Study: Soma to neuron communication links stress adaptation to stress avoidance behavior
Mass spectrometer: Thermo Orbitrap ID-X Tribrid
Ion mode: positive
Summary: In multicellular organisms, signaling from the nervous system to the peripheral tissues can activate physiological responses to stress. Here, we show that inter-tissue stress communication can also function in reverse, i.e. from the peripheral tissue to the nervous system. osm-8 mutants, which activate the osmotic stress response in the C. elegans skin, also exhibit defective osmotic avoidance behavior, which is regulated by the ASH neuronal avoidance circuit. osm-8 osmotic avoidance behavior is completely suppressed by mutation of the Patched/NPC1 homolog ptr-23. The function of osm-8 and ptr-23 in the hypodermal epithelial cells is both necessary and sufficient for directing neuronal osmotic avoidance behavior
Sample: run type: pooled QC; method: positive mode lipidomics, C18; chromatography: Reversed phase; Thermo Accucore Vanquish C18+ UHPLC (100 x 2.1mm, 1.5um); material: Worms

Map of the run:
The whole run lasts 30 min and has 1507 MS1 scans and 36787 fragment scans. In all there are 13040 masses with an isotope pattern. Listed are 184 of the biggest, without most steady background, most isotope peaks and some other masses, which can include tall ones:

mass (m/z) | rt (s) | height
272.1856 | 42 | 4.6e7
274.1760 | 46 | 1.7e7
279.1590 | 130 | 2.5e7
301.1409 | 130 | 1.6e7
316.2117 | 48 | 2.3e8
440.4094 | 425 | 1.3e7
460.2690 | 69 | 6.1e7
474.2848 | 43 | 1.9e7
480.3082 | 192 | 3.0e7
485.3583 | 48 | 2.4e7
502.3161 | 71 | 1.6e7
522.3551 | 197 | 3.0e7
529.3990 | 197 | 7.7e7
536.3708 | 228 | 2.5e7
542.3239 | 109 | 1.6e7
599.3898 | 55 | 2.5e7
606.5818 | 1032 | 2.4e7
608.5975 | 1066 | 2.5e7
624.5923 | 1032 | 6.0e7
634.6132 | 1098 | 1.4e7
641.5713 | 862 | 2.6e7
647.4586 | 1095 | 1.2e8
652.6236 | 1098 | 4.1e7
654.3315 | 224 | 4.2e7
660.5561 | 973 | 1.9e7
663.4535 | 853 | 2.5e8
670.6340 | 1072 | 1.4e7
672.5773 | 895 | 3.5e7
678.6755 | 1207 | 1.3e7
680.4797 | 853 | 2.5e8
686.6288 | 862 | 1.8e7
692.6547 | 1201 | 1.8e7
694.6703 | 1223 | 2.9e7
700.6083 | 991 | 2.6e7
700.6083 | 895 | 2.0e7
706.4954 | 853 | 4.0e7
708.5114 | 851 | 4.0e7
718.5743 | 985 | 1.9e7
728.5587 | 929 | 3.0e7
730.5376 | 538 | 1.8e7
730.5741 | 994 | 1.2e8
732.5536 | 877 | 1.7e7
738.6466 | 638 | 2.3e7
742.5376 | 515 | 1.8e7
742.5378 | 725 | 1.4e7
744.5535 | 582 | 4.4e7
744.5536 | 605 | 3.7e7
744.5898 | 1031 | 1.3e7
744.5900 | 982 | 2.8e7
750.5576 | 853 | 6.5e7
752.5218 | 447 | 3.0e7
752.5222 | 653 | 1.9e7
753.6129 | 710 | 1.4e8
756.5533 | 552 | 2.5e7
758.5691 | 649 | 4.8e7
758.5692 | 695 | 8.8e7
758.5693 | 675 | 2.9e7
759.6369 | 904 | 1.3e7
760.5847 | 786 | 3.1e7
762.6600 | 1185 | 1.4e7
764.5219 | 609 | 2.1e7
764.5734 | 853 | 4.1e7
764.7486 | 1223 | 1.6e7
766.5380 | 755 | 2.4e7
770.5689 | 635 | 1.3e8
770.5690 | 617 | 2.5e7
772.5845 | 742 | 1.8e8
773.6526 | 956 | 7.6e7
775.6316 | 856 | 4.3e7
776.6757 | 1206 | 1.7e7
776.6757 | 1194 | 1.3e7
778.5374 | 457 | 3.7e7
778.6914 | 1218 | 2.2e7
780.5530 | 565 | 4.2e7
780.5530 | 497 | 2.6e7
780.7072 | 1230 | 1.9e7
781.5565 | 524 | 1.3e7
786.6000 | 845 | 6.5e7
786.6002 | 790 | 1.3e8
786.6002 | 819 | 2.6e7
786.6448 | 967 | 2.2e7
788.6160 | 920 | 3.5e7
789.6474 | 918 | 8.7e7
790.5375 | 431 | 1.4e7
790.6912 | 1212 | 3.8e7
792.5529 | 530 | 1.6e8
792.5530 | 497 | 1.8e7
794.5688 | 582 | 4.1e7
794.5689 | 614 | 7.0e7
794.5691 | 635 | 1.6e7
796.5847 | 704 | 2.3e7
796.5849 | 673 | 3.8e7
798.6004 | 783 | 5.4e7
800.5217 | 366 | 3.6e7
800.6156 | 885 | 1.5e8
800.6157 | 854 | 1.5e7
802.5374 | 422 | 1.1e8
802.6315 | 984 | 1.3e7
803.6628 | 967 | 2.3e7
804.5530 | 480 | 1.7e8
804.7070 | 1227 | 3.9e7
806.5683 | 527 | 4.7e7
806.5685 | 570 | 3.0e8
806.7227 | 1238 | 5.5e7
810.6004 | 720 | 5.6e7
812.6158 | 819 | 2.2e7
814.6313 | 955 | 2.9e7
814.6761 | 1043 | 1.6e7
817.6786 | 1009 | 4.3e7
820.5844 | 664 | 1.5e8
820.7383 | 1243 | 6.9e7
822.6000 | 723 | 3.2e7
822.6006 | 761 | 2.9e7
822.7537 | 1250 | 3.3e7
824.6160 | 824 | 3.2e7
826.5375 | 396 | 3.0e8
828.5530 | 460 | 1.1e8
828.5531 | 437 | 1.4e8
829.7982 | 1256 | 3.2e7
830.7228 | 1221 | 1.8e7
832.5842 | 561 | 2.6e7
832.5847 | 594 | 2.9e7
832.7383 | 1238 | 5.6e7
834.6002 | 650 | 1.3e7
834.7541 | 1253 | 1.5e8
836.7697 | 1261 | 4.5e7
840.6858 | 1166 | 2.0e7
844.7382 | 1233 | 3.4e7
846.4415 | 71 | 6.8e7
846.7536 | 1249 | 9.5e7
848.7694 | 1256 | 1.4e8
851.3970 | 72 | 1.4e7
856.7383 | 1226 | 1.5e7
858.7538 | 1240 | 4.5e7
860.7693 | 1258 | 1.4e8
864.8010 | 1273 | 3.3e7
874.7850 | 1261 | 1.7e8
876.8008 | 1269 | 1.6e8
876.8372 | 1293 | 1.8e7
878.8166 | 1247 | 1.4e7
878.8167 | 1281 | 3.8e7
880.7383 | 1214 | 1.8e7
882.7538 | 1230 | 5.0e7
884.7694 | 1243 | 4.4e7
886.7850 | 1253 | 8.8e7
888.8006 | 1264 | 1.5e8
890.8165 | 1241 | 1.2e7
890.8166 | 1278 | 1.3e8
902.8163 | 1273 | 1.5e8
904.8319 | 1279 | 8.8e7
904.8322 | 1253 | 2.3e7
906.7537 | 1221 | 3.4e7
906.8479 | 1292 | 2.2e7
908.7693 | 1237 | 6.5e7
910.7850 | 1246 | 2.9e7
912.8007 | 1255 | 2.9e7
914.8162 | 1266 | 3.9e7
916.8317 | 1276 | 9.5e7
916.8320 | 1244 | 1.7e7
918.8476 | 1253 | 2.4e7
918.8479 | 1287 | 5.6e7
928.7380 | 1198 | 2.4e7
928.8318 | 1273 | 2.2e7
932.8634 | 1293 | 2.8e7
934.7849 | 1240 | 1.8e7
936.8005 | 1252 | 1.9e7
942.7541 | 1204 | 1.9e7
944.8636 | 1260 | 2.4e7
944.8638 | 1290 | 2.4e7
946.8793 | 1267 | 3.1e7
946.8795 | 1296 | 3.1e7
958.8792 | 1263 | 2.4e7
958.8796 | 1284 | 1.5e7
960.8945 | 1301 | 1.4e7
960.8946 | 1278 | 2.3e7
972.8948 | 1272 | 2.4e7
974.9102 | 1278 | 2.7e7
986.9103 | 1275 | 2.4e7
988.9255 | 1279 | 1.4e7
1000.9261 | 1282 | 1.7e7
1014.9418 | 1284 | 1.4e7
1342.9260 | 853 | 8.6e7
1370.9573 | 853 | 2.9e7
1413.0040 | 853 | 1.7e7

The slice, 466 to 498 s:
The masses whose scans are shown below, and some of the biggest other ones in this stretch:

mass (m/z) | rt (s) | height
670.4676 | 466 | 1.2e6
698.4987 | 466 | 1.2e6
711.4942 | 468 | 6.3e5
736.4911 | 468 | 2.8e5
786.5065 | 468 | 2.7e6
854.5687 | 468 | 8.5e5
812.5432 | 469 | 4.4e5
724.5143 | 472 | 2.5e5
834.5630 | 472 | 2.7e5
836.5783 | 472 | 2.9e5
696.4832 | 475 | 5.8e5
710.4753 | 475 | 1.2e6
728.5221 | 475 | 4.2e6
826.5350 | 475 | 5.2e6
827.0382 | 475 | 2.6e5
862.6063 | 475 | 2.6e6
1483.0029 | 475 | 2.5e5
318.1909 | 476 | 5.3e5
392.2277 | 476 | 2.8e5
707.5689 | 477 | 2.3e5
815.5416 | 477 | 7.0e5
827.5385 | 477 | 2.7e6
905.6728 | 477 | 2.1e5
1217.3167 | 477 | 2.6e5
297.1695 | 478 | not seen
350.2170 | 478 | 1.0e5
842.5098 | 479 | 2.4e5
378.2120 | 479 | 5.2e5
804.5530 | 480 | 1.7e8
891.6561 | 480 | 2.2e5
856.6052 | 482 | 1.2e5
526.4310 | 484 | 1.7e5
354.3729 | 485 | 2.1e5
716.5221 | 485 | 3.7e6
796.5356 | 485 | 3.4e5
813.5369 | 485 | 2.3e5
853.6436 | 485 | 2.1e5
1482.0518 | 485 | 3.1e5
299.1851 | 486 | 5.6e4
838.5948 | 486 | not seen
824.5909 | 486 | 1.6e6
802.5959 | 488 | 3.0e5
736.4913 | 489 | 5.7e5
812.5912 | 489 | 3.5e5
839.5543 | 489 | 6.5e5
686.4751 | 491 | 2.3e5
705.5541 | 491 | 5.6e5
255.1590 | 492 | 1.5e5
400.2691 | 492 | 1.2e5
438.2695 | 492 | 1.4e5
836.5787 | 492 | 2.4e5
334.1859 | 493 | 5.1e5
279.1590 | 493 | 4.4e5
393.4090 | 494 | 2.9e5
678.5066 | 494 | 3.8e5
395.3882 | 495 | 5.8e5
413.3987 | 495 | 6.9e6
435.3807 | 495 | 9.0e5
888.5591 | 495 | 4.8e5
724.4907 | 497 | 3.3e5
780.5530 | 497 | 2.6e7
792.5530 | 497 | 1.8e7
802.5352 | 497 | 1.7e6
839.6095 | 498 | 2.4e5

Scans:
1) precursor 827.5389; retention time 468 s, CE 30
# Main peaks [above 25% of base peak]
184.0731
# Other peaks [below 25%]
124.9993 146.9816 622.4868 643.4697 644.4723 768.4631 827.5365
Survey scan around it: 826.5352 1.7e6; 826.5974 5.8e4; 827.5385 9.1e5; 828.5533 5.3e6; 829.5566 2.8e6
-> Composition C46H78NNaO8P+; not identified further. Estimated probability 0.97. Class: Glycerophospholipids. What was isolated is the M+1 isotope of that ion.

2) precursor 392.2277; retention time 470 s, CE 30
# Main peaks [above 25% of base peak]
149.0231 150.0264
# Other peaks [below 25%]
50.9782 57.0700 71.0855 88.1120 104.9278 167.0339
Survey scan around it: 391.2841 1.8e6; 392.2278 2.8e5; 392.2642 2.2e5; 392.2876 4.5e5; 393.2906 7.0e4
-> Ion formula probably C18H34NO8+. The call may need more than this one scan. Estimated probability 0.73. The spectrum may be mixed.
Peak assignments:
- 57.0700 C4H9+
- 71.0855 C5H11+
- 149.0231 C8H5O3+
- 167.0339 C8H7O4+

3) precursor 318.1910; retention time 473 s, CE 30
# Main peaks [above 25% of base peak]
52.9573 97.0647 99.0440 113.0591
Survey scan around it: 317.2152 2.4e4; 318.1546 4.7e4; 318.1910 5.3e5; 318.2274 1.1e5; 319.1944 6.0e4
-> Ion formula probably C15H28NO6+. Estimated probability 0.72.
Peak assignments:
- 97.0647 C6H9O+
- 99.0440 C5H7O2+
- 113.0591 C6H9O2+

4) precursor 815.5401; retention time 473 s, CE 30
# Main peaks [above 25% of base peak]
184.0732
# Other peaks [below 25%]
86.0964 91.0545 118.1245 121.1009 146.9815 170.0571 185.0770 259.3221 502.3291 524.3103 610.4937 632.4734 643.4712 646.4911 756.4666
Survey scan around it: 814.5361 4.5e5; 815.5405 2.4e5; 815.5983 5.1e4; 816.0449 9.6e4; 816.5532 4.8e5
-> Probably PE 42:9, C47H76NO8P, as [M+H]+. What was isolated is the M+1 isotope of that ion. Estimated probability 0.86.

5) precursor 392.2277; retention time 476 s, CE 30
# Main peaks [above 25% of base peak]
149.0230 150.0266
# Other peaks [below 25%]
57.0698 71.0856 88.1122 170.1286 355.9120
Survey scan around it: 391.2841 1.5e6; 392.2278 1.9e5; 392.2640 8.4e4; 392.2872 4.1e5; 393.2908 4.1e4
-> C18H34NO8+; most likely C18H30O8 as [M+NH4]+. No structure assigned. The call may need more than this one scan. Estimated probability 0.70. The spectrum may be mixed.
Candidates for C18H30O8 [M+NH4]+, with the chance of each:
- CC(C)(COC(=O)CCCCCCCC(=O)O)COC(=O)CCC(=O)O (in silico), p=12%
- something else, p=88%
Peak assignments:
- 57.0698 C4H9+
- 71.0856 C5H11+
- 149.0230 C8H5O3+

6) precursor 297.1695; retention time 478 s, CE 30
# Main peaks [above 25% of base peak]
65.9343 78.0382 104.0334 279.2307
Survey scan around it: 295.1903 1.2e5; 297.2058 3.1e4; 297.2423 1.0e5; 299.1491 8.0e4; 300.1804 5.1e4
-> Ion formula probably C16H25O5+. Another ion of the same compound would help confirm this. Some main peaks are unassigned, so the spectrum may be mixed.

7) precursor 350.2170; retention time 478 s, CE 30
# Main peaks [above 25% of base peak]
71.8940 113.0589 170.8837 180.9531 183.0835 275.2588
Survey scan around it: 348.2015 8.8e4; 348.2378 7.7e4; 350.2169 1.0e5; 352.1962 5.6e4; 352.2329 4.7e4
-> Ion formula probably C16H32NO7+. Another ion of the same compound would help confirm this. Some main peaks are unassigned, so the spectrum may be mixed.

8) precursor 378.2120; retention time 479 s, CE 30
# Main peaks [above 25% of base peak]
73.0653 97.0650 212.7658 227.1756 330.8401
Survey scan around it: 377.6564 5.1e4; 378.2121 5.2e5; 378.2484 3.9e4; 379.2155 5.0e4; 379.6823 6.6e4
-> Ion formula probably C17H32NO8+. A better scan would help confirm this. Some main peaks are unassigned, so the spectrum may be mixed.

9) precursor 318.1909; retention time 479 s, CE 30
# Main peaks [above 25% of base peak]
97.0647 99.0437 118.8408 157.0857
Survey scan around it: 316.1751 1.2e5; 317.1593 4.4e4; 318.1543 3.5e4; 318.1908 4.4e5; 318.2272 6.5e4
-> Ion formula probably C15H28NO6+. Estimated probability 0.72.
Peak assignments:
- 97.0647 C6H9O+
- 99.0437 C5H7O2+
- 157.0857 C8H13O3+

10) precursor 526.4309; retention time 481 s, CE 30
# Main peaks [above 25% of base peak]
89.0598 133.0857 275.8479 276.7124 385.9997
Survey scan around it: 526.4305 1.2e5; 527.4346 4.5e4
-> Ion formula probably C27H60NO8+. A better scan would help confirm this. Estimated probability 0.80.

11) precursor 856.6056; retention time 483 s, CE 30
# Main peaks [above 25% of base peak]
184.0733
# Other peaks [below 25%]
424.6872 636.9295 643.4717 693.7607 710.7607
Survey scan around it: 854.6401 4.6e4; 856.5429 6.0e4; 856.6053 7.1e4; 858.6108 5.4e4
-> A weak lead: PS 41:3, C47H86NO10P, [M+H]+. Estimated probability 0.55.
Peak assignments:
- 184.0733 C5H15NO4P+

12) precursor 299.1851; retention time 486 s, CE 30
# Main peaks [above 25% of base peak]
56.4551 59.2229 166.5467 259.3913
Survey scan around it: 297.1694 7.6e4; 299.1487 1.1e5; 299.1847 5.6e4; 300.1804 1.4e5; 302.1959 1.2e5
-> Ion formula probably C16H27O5+. Another ion of the same compound would help confirm this. Some main peaks are unassigned, so the spectrum may be mixed. The spectrum may be mixed.

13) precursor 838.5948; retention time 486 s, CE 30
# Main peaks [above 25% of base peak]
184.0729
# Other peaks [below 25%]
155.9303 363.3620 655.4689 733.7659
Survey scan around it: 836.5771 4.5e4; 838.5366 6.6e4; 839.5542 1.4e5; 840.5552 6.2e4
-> Probably PS O-41:5, C47H84NO9P, as [M+H]+. Estimated probability 0.72.
Peak assignments:
- 184.0729 C5H15NO4P+
- 363.3620 C25H47O+
- 655.4689 C37H68O7P+

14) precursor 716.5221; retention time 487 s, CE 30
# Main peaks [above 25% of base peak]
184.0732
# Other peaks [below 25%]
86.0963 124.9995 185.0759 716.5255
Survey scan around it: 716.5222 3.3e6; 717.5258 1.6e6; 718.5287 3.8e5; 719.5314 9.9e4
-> C39H75NO8P+; most likely C39H74NO8P as [M+H]+. No structure assigned. Estimated probability 0.97. Class: Glycerophospholipids.
Peak assignments:
- 184.0732 C5H15NO4P+
- 716.5255 C39H75NO8P+ (precursor)

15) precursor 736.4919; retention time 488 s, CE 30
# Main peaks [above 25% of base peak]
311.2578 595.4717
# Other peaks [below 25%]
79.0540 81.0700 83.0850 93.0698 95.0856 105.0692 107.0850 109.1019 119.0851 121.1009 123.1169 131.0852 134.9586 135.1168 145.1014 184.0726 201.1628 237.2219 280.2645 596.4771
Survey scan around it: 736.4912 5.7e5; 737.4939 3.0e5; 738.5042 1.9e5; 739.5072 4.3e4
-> Composition C41H71NO8P+; not identified further. Estimated probability 1.00. Class: Glycerophospholipids.
Peak assignments:
- 79.0540 C6H7+
- 81.0700 C6H9+
- 83.0850 C6H11+
- 93.0698 C7H9+
- 95.0856 C7H11+
- 105.0692 C8H9+
- 107.0850 C8H11+
- 109.1019 C8H13+
- 119.0851 C9H11+
- 121.1009 C9H13+
- 123.1169 C9H15+
- 131.0852 C10H11+
- 135.1168 C10H15+
- 145.1014 C11H13+
- 184.0726 C5H15NO4P+
- 201.1628 C15H21+
- 311.2578 C19H35O3+
- 595.4717 C39H63O4+

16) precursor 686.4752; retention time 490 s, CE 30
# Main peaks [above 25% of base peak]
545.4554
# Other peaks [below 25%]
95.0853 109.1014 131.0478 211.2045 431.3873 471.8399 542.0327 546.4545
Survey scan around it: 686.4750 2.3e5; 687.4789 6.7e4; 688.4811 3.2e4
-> Lipid: PE 32:3 (C37H68NO8P, [M+H]+). Only the total of carbons and double bonds is known.
Peak assignments:
- 95.0853 C7H11+
- 109.1014 C8H13+
- 211.2045 C14H27O+
- 431.3873 C29H51O2+
- 545.4554 C35H61O4+

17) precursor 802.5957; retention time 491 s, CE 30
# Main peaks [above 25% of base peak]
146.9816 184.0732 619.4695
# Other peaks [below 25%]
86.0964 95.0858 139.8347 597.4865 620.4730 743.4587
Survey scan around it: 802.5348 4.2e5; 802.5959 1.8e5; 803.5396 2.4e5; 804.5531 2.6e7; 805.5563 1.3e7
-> Probably PC 36:2;O, C44H84NO9P, as [M+H]+. A better scan would help confirm this. Estimated probability 0.87. The spectrum may be mixed.
Peak assignments:
- 86.0964 C5H12N+
- 184.0732 C5H15NO4P+
- 619.4695 C34H68O7P+

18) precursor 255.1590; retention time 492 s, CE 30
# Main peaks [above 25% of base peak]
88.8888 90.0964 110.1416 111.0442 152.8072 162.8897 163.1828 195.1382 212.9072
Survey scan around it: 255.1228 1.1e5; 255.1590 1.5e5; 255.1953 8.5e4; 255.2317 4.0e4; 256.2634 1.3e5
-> Ion formula probably C14H23O4+. A better scan would help confirm this. Some main peaks are unassigned, so the spectrum may be mixed. The spectrum may be mixed.

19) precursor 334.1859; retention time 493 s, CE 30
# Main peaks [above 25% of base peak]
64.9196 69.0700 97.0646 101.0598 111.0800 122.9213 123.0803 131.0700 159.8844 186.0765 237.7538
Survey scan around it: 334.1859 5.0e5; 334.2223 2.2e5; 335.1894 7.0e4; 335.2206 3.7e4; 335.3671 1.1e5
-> Composition C15H28NO7+; not identified further. A better scan would help confirm this. Estimated probability 0.95.
Peak assignments:
- 69.0700 C5H9+
- 97.0646 C6H9O+
- 101.0598 C5H9O2+
- 111.0800 C7H11O+
- 123.0803 C8H11O+
- 131.0700 C6H11O3+
- 186.0765 C8H12NO4+

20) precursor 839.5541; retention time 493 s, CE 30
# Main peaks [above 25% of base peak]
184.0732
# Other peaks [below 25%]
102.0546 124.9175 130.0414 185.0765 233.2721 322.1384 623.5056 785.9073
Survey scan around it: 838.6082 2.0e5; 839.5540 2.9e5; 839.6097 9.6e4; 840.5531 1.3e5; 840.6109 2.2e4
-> Ion formula probably C45H80N2O10P+. Another ion of the same compound would help confirm this. Estimated probability 0.68.
Peak assignments:
- 102.0546 C4H8NO2+
- 184.0732 C5H15NO4P+

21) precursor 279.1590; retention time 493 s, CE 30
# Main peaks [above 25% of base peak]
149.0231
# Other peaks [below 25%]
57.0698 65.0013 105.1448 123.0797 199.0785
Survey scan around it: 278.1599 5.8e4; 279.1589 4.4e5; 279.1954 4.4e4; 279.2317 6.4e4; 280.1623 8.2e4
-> Tentatively Dibutyl phthalate, CCCCOC(=O)c1ccccc1C(=O)OCCCC or a related isomer (C16H22O4, [M+H]+). Estimated probability 0.55. Class: Benzene and substituted derivatives.
Peak assignments:
- 57.0698 C4H9+
- 65.0013 C4HO+
- 123.0797 C8H11O+
- 149.0231 C8H5O3+

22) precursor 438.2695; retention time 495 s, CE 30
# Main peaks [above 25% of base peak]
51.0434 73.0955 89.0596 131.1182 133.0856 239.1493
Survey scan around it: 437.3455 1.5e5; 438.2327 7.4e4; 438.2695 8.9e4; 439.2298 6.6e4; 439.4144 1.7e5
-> Ion formula probably C20H40NO9+. The call may need more than this one scan. Estimated probability 0.76. The spectrum may be mixed.
Peak assignments:
- 89.0596 C4H9O2+
- 133.0856 C6H13O3+
- 239.1493 C10H23O6+

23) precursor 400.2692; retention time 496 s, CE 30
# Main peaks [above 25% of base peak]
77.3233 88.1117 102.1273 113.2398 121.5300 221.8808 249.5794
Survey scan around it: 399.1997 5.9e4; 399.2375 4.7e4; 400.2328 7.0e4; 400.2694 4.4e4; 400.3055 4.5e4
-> Ion formula probably C21H38NO6+. Some main peaks are unassigned, so the spectrum may be mixed. The spectrum may be mixed.

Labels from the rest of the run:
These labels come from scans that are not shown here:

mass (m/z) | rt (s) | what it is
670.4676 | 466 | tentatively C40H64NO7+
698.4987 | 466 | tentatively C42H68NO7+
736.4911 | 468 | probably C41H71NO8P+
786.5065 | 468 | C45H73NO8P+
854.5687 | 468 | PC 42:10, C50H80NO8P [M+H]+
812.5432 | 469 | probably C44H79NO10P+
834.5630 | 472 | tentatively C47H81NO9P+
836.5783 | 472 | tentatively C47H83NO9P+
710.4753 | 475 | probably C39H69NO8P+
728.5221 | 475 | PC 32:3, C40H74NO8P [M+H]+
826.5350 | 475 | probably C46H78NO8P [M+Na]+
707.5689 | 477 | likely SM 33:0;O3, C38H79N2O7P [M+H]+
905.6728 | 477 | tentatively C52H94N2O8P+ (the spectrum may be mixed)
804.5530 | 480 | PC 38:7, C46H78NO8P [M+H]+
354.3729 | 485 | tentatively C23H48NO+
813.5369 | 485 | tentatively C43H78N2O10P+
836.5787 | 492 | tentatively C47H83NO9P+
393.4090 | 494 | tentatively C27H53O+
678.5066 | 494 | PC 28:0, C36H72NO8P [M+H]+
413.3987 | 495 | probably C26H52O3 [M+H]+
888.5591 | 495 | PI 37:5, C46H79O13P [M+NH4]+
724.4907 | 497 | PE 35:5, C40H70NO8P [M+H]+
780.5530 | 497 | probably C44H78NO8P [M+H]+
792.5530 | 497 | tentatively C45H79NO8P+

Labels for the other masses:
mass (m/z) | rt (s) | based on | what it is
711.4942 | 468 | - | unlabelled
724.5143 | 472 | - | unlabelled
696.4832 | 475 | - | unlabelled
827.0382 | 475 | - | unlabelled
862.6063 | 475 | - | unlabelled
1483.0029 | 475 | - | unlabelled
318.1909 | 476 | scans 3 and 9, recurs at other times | tentatively C15H28NO6+ (perhaps background, or a peak's tail)
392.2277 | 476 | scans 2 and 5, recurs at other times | probably C18H30O8 [M+NH4]+ (the spectrum may be mixed) (perhaps background, or a peak's tail)
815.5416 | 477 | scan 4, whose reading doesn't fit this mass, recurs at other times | unlabelled (perhaps background, or a peak's tail)
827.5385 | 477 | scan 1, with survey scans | probably an isotope peak of 826.5350
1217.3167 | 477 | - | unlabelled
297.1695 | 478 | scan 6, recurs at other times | tentatively C16H25O5+ (the spectrum may be mixed) (not in the survey scan, so doubtful) (perhaps background, or a peak's tail)
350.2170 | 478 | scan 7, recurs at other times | tentatively C16H32NO7+ (the spectrum may be mixed) (perhaps background, or a peak's tail)
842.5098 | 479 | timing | probably [M+K]+ of the molecule that gives 804.5530 (PC 38:7)
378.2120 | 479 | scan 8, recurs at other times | tentatively C17H32NO8+ (the spectrum may be mixed) (perhaps background, or a peak's tail)
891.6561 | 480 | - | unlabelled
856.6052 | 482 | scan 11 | tentatively PS 41:3, C47H86NO10P [M+H]+
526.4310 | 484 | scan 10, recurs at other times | tentatively C27H60NO8+ (perhaps background, or a peak's tail)
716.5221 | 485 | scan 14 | probably C39H74NO8P [M+H]+
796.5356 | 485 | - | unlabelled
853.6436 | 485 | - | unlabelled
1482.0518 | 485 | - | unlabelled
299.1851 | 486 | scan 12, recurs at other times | tentatively C16H27O5+ (the spectrum may be mixed) (perhaps background, or a peak's tail)
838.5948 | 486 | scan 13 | likely PS O-41:5, C47H84NO9P [M+H]+ (not in the survey scan, so doubtful)
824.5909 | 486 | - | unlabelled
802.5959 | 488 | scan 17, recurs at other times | likely PC 36:2;O, C44H84NO9P [M+H]+ (the spectrum may be mixed) (perhaps background, or a peak's tail)
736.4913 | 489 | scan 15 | C41H71NO8P+
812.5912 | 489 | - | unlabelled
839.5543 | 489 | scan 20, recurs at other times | tentatively C45H80N2O10P+ (perhaps background, or a peak's tail)
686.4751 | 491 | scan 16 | PE 32:3, C37H68NO8P [M+H]+
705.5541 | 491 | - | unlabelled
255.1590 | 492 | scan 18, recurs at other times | tentatively C14H23O4+ (the spectrum may be mixed) (perhaps background, or a peak's tail)
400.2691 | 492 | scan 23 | tentatively C21H38NO6+ (the spectrum may be mixed)
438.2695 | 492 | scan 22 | tentatively C20H40NO9+ (the spectrum may be mixed)
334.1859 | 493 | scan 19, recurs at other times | probably C15H28NO7+ (perhaps background, or a peak's tail)
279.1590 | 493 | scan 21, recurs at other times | tentatively Dibutyl phthalate or an isomer, C16H22O4 [M+H]+, usually a lab contaminant (perhaps background, or a peak's tail)
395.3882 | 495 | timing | probably [M+H-H2O]+ of the molecule that gives 413.3987 (C26H52O3)
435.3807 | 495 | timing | probably [M+Na]+ of the molecule that gives 413.3987 (C26H52O3)
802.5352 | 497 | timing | probably [M+Na]+ of the molecule that gives 780.5530 (C44H78NO8P)
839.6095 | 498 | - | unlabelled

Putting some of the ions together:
- At 480 s, 2 masses probably come from one molecule, PC 38:7 (C46H78NO8P): 804.5530 [M+H]+ and 842.5098 [M+K]+.
- At 495 s, 3 masses probably come from one molecule, C26H52O3: 413.3987 [M+H]+, 435.3807 [M+Na]+ and 395.3882 [M+H-H2O]+.
- At 497 s, 2 masses probably come from one molecule, C44H78NO8P: 780.5530 [M+H]+ and 802.5352 [M+Na]+.